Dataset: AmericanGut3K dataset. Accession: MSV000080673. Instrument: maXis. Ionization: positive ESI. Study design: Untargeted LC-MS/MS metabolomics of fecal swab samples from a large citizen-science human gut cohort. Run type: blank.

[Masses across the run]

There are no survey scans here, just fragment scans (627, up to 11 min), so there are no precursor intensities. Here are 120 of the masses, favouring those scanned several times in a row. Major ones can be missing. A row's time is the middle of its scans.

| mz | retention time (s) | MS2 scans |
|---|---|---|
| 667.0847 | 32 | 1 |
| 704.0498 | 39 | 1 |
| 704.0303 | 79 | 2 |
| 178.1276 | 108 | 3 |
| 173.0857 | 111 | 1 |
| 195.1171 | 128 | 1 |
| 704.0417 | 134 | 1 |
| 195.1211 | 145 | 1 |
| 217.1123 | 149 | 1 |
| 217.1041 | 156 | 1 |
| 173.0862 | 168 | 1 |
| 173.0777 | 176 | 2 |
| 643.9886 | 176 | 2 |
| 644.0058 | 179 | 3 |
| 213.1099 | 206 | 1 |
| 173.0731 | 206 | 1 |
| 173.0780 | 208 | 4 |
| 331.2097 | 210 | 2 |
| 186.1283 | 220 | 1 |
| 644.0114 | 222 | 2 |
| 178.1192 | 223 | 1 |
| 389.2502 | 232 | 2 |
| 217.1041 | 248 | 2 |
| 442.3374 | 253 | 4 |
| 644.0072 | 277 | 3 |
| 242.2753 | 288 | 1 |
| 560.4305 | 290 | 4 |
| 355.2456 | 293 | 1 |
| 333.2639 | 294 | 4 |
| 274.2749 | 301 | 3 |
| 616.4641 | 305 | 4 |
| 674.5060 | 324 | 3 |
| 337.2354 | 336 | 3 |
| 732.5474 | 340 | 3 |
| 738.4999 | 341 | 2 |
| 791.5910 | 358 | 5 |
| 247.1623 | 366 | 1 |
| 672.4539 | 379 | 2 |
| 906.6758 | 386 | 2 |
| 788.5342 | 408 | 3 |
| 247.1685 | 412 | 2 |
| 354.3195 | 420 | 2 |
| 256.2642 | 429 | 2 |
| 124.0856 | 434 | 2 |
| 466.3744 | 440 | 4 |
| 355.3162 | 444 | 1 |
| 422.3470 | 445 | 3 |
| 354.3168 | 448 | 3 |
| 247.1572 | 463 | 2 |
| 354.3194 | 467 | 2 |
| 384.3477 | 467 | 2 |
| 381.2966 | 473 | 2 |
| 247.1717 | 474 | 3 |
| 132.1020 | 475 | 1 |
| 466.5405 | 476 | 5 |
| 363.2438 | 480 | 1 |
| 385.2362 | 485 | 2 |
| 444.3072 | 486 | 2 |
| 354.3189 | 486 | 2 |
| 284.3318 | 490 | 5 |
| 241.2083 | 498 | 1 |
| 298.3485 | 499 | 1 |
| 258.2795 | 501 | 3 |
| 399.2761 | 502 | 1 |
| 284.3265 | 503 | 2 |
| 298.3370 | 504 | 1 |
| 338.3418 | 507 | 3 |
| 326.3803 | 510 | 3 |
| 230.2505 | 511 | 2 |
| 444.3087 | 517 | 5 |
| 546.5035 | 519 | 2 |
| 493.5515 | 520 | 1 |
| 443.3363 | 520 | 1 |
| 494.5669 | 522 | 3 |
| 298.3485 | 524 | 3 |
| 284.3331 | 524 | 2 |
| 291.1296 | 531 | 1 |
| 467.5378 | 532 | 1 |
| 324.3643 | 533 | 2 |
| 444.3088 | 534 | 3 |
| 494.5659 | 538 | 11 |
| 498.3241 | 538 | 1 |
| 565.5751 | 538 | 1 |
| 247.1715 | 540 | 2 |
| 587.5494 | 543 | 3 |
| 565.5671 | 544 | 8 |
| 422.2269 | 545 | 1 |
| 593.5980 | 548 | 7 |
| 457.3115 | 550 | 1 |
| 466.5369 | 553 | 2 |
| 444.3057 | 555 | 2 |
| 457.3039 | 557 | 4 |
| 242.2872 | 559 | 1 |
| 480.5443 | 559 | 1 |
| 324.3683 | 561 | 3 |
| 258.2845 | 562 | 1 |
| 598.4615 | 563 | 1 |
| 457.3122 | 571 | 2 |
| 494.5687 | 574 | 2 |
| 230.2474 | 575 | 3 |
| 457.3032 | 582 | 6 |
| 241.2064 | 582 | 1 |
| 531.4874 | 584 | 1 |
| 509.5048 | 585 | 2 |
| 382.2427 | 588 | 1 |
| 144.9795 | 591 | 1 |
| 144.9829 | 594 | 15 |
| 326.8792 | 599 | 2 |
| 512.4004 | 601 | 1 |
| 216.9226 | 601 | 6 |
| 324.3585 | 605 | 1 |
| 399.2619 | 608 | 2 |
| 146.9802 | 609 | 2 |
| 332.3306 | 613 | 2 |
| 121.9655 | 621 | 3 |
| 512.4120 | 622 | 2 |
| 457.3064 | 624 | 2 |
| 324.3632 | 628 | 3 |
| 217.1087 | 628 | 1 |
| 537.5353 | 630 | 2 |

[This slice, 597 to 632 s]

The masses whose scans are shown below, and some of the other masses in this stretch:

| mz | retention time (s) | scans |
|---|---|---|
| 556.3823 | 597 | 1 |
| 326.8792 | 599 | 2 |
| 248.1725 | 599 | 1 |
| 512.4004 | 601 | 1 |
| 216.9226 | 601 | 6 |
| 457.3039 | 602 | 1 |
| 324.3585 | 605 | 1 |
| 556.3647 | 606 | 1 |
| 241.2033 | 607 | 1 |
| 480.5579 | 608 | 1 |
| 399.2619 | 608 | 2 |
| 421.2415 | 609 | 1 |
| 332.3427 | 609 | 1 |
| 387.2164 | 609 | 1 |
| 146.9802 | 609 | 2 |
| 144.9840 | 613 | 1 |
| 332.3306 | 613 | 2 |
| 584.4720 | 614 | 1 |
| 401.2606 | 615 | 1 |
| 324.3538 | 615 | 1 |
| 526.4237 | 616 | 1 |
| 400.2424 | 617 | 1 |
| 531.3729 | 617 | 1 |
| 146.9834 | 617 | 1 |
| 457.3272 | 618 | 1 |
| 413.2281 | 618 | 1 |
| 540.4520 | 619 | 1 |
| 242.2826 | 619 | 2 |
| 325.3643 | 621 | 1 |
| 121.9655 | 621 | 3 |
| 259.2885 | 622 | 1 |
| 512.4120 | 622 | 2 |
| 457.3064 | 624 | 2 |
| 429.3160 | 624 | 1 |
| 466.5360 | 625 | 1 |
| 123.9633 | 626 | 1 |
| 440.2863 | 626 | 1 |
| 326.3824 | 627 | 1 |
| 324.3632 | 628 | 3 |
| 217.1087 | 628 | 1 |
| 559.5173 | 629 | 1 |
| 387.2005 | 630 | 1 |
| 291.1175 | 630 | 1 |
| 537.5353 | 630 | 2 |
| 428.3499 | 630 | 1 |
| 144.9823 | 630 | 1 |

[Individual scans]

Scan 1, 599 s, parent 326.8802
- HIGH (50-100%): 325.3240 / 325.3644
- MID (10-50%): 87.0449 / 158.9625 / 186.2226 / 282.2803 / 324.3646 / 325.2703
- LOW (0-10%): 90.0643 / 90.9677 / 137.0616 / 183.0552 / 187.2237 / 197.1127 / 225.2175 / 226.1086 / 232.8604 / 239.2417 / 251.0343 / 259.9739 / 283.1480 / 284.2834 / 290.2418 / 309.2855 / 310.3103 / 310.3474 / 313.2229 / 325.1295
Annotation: Reads as inorganic or metal-containing ion. A better scan would help confirm this. (p = 0.78)

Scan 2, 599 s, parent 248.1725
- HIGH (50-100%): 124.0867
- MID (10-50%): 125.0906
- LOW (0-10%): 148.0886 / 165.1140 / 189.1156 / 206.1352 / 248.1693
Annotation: Ion formula probably C16H23O2+. What was isolated is the M+1 isotope of that ion.

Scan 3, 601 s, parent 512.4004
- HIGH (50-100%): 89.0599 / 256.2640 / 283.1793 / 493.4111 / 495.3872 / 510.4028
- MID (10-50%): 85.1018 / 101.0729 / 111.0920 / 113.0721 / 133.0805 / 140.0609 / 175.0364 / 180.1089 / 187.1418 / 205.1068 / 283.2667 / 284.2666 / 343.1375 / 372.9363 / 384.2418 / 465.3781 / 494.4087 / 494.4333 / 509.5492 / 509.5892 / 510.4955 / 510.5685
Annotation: By mass alone: 111.0920 C6H11N2+, 89.0599 C4H9O2+, 85.1018 C6H13+. Commonly read as 89.0599 (polyethylene glycol unit), though other structures fit.

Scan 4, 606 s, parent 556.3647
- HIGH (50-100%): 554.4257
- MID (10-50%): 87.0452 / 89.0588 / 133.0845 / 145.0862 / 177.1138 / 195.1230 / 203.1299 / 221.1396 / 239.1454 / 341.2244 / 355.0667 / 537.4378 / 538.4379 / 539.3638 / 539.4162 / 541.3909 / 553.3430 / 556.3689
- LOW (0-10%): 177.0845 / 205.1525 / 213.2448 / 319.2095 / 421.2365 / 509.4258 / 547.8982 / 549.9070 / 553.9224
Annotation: By mass alone: 145.0862 C7H13O3+, 89.0588 C4H9O2+. Commonly read as 89.0588 (polyethylene glycol unit), though other structures fit.

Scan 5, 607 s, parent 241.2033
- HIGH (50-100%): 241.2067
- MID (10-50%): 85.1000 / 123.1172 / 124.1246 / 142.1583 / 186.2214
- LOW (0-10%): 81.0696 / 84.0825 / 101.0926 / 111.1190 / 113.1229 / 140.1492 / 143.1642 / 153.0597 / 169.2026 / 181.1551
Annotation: By mass alone: 142.1583 C9H20N+.

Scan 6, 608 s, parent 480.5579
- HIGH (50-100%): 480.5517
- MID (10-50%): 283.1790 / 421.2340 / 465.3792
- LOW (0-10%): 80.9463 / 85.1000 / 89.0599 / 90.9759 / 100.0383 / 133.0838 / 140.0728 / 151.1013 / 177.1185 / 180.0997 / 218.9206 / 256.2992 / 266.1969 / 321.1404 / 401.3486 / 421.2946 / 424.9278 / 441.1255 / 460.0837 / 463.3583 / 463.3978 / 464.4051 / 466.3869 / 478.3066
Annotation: By mass alone: 100.0383 C4H6NO2+, 89.0599 C4H9O2+, 85.1000 C6H13+. Commonly read as 89.0599 (polyethylene glycol unit), though other structures fit.

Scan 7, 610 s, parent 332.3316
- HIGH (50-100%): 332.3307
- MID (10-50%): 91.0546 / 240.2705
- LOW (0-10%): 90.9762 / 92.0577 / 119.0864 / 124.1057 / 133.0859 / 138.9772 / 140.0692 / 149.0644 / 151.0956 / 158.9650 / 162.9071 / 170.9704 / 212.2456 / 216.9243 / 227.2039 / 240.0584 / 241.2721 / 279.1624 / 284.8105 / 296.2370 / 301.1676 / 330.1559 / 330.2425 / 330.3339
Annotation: Composition C23H42N+; not identified further.

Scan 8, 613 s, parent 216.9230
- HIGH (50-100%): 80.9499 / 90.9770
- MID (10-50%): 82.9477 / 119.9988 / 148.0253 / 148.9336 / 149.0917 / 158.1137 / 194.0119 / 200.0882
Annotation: Reads as inorganic or metal-containing ion. (p = 0.80)

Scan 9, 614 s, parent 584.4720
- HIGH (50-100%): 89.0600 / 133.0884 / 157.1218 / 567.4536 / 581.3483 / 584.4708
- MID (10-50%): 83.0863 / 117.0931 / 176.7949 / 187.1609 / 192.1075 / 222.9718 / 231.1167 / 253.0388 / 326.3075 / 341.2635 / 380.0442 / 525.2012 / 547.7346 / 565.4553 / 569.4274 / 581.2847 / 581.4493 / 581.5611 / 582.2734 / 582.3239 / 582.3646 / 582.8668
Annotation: Ion formula probably C30H66NO9+. This spectrum alone may not be enough to confirm it.

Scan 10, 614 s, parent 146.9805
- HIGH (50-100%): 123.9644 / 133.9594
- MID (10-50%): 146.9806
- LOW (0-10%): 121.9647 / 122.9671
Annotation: Reads as inorganic or metal-containing ion. (p = 0.80)

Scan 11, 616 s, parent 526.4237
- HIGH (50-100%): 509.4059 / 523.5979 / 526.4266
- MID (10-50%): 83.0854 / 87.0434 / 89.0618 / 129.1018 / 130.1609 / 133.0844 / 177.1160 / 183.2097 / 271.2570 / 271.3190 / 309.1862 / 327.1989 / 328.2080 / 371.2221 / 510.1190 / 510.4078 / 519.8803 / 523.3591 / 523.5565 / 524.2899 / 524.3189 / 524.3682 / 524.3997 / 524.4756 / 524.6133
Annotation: By mass alone: 87.0434 C4H7O2+, 83.0854 C6H11+.

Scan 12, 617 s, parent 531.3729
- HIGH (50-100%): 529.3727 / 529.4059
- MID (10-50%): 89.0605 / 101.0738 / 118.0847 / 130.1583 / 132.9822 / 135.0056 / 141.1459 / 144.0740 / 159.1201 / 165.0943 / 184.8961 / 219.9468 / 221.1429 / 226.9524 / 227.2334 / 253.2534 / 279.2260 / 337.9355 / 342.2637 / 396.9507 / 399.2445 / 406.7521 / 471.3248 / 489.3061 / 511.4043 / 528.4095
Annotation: By mass alone: 130.1583 C8H20N+, 89.0605 C4H9O2+. Commonly read as 89.0605 (polyethylene glycol unit), though other structures fit.

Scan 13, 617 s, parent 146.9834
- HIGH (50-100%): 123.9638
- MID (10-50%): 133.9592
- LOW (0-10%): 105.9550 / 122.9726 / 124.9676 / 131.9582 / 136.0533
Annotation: Reads as inorganic or metal-containing ion. (p = 0.80)

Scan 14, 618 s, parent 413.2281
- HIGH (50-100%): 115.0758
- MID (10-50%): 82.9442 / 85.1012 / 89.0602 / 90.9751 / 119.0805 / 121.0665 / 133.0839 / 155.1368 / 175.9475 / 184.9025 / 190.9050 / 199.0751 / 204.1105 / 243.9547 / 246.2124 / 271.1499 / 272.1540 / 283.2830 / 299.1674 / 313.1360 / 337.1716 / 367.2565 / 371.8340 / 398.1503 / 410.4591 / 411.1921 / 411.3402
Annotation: By mass alone: 119.0805 C4H11N2O2+, 115.0758 C6H11O2+, 89.0602 C4H9O2+, 85.1012 C6H13+. Commonly read as 89.0602 (polyethylene glycol unit), though other structures fit.

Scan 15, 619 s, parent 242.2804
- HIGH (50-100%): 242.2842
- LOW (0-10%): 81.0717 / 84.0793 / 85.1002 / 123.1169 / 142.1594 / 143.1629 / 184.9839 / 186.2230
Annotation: Unassigned.

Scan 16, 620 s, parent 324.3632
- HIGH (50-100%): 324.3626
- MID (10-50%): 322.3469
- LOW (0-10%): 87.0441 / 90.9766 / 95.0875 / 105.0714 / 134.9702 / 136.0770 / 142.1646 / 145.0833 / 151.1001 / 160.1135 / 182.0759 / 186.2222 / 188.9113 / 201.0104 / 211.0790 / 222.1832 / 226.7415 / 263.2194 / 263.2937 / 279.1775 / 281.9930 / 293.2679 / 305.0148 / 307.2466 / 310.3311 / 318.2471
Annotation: Ion formula probably C22H46N+.

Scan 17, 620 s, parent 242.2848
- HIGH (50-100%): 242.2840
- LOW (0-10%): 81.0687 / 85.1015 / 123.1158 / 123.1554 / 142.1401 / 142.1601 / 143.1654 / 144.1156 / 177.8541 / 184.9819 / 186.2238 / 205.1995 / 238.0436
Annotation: Composition C16H36N+; not identified further.

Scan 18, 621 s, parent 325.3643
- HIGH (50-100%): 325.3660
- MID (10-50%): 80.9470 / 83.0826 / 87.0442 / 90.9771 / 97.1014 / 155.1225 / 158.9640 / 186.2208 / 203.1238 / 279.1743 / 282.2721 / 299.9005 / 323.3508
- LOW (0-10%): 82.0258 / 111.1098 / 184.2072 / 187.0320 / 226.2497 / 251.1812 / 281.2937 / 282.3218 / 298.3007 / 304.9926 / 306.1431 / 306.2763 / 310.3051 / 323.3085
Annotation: Ion formula probably C22H46N+. What was isolated is the M+1 isotope of that ion.

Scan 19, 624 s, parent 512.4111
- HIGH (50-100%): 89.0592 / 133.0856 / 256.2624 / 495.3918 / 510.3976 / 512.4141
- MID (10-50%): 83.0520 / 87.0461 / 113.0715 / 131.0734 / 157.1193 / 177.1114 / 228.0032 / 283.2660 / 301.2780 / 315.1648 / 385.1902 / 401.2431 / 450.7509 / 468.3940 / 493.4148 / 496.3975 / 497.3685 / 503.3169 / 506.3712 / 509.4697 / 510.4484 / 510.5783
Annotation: By mass alone: 113.0715 C5H9N2O+, 89.0592 C4H9O2+. Commonly read as 89.0592 (polyethylene glycol unit), though other structures fit.

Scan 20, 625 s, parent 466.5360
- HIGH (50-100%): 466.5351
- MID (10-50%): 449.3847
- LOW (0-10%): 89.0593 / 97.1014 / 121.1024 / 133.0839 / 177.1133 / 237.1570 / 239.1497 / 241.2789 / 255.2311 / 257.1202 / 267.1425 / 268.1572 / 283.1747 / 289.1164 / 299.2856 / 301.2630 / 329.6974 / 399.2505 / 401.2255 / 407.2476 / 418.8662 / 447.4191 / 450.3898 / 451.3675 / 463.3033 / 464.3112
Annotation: Ion formula probably C32H68N+. A better scan would help confirm this.

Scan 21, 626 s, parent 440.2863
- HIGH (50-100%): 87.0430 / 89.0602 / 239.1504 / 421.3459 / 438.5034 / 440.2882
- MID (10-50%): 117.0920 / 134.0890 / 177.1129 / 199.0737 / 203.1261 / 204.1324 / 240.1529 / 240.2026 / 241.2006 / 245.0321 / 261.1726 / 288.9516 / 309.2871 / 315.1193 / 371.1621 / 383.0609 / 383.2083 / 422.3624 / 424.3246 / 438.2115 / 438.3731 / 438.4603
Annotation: By mass alone: 89.0602 C4H9O2+, 87.0430 C4H7O2+. Commonly read as 89.0602 (polyethylene glycol unit), though other structures fit.

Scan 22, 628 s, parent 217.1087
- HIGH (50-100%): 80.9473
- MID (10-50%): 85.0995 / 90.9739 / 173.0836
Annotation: Reads as inorganic or metal-containing ion. A better scan would help confirm this. (p = 0.71)

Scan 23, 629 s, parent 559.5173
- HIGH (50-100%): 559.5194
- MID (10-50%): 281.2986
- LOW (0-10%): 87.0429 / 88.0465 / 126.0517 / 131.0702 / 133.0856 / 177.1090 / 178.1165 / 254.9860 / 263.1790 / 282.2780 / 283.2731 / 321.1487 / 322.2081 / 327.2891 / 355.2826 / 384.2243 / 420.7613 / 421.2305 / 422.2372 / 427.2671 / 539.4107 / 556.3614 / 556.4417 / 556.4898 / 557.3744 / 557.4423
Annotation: Ion formula probably C34H68N2NaO2+. Another ion of the same compound would help confirm this.

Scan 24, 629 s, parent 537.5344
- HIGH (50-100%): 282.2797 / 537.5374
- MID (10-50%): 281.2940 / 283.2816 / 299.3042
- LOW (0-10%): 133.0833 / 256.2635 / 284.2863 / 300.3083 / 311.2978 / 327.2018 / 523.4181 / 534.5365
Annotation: C34H69N2O2+; most likely C34H68N2O2 as [M+H]+. No structure assigned. A better scan would help confirm this. (p = 0.93).
Chance of each structure for C34H68N2O2 [M+H]+: N-[2-(hexadecanoylamino)ethyl]hexadecanamide, CCCCCCCCCCCCCCCC(=O)NCCNC(=O)CCCCCCCCCCCCCCC 45%; something else 55%
Assigned peaks: 256.2635 = C16H34NO+; 281.2940 = C18H37N2+; 282.2797 = C18H36NO+; 299.3042 = C18H39N2O+; 537.5374 = precursor

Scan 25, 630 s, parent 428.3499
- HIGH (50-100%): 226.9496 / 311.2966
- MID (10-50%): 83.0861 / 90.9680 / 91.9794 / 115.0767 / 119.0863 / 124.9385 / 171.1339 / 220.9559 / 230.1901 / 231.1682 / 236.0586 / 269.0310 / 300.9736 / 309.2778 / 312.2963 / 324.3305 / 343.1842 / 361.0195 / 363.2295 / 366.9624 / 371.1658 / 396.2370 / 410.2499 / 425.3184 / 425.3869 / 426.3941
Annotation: By mass alone: 119.0863 C9H11+, 83.0861 C6H11+.

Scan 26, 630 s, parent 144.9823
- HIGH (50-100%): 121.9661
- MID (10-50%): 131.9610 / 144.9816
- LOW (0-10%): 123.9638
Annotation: Reads as inorganic or metal-containing ion. (p = 0.80)

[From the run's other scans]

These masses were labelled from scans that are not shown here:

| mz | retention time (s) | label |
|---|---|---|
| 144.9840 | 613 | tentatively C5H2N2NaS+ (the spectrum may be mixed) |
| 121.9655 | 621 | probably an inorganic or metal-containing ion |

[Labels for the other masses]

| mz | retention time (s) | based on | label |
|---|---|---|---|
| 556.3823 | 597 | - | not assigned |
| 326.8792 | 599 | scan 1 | probably an inorganic or metal-containing ion |
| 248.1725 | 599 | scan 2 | perhaps an isotope peak of C16H23O2+ |
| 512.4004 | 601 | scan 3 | not assigned |
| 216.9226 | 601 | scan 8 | probably an inorganic or metal-containing ion |
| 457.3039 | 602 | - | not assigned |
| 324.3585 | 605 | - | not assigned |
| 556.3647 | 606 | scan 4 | not assigned |
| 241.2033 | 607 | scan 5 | not assigned |
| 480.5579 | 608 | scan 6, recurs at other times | not assigned (perhaps background, or a peak's tail) |
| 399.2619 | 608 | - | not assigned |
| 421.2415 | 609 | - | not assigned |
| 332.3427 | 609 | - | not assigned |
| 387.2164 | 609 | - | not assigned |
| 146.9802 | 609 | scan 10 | probably an inorganic or metal-containing ion |
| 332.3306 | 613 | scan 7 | probably C23H42N+ |
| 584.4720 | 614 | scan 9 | tentatively C30H66NO9+ |
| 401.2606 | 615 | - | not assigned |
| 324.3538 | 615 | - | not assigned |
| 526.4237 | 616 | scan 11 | not assigned |
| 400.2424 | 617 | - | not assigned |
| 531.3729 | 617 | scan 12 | not assigned |
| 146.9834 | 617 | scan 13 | probably an inorganic or metal-containing ion |
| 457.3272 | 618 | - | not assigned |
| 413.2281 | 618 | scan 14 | not assigned |
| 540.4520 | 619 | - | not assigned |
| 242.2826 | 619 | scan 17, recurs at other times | probably C16H36N+ (perhaps background, or a peak's tail) |
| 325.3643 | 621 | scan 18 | perhaps an isotope peak of C22H46N+ |
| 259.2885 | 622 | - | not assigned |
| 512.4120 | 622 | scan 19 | not assigned |
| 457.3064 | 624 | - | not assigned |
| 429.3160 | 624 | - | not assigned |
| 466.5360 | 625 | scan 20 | tentatively C32H68N+ |
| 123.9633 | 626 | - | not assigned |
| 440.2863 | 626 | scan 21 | not assigned |
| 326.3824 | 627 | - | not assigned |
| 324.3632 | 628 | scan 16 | tentatively C22H46N+ |
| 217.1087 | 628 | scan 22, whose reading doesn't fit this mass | not assigned |
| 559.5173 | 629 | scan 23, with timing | probably [M+Na]+ of the molecule that gives 537.5353 (C34H68N2O2) |
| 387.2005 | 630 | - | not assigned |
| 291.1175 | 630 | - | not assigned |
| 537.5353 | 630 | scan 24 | probably C34H68N2O2 [M+H]+ |
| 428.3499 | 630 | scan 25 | not assigned |
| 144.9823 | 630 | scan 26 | probably an inorganic or metal-containing ion |

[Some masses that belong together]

- At 630 s, 2 masses probably come from one molecule, C34H68N2O2: 537.5353 [M+H]+ and 559.5173 [M+Na]+.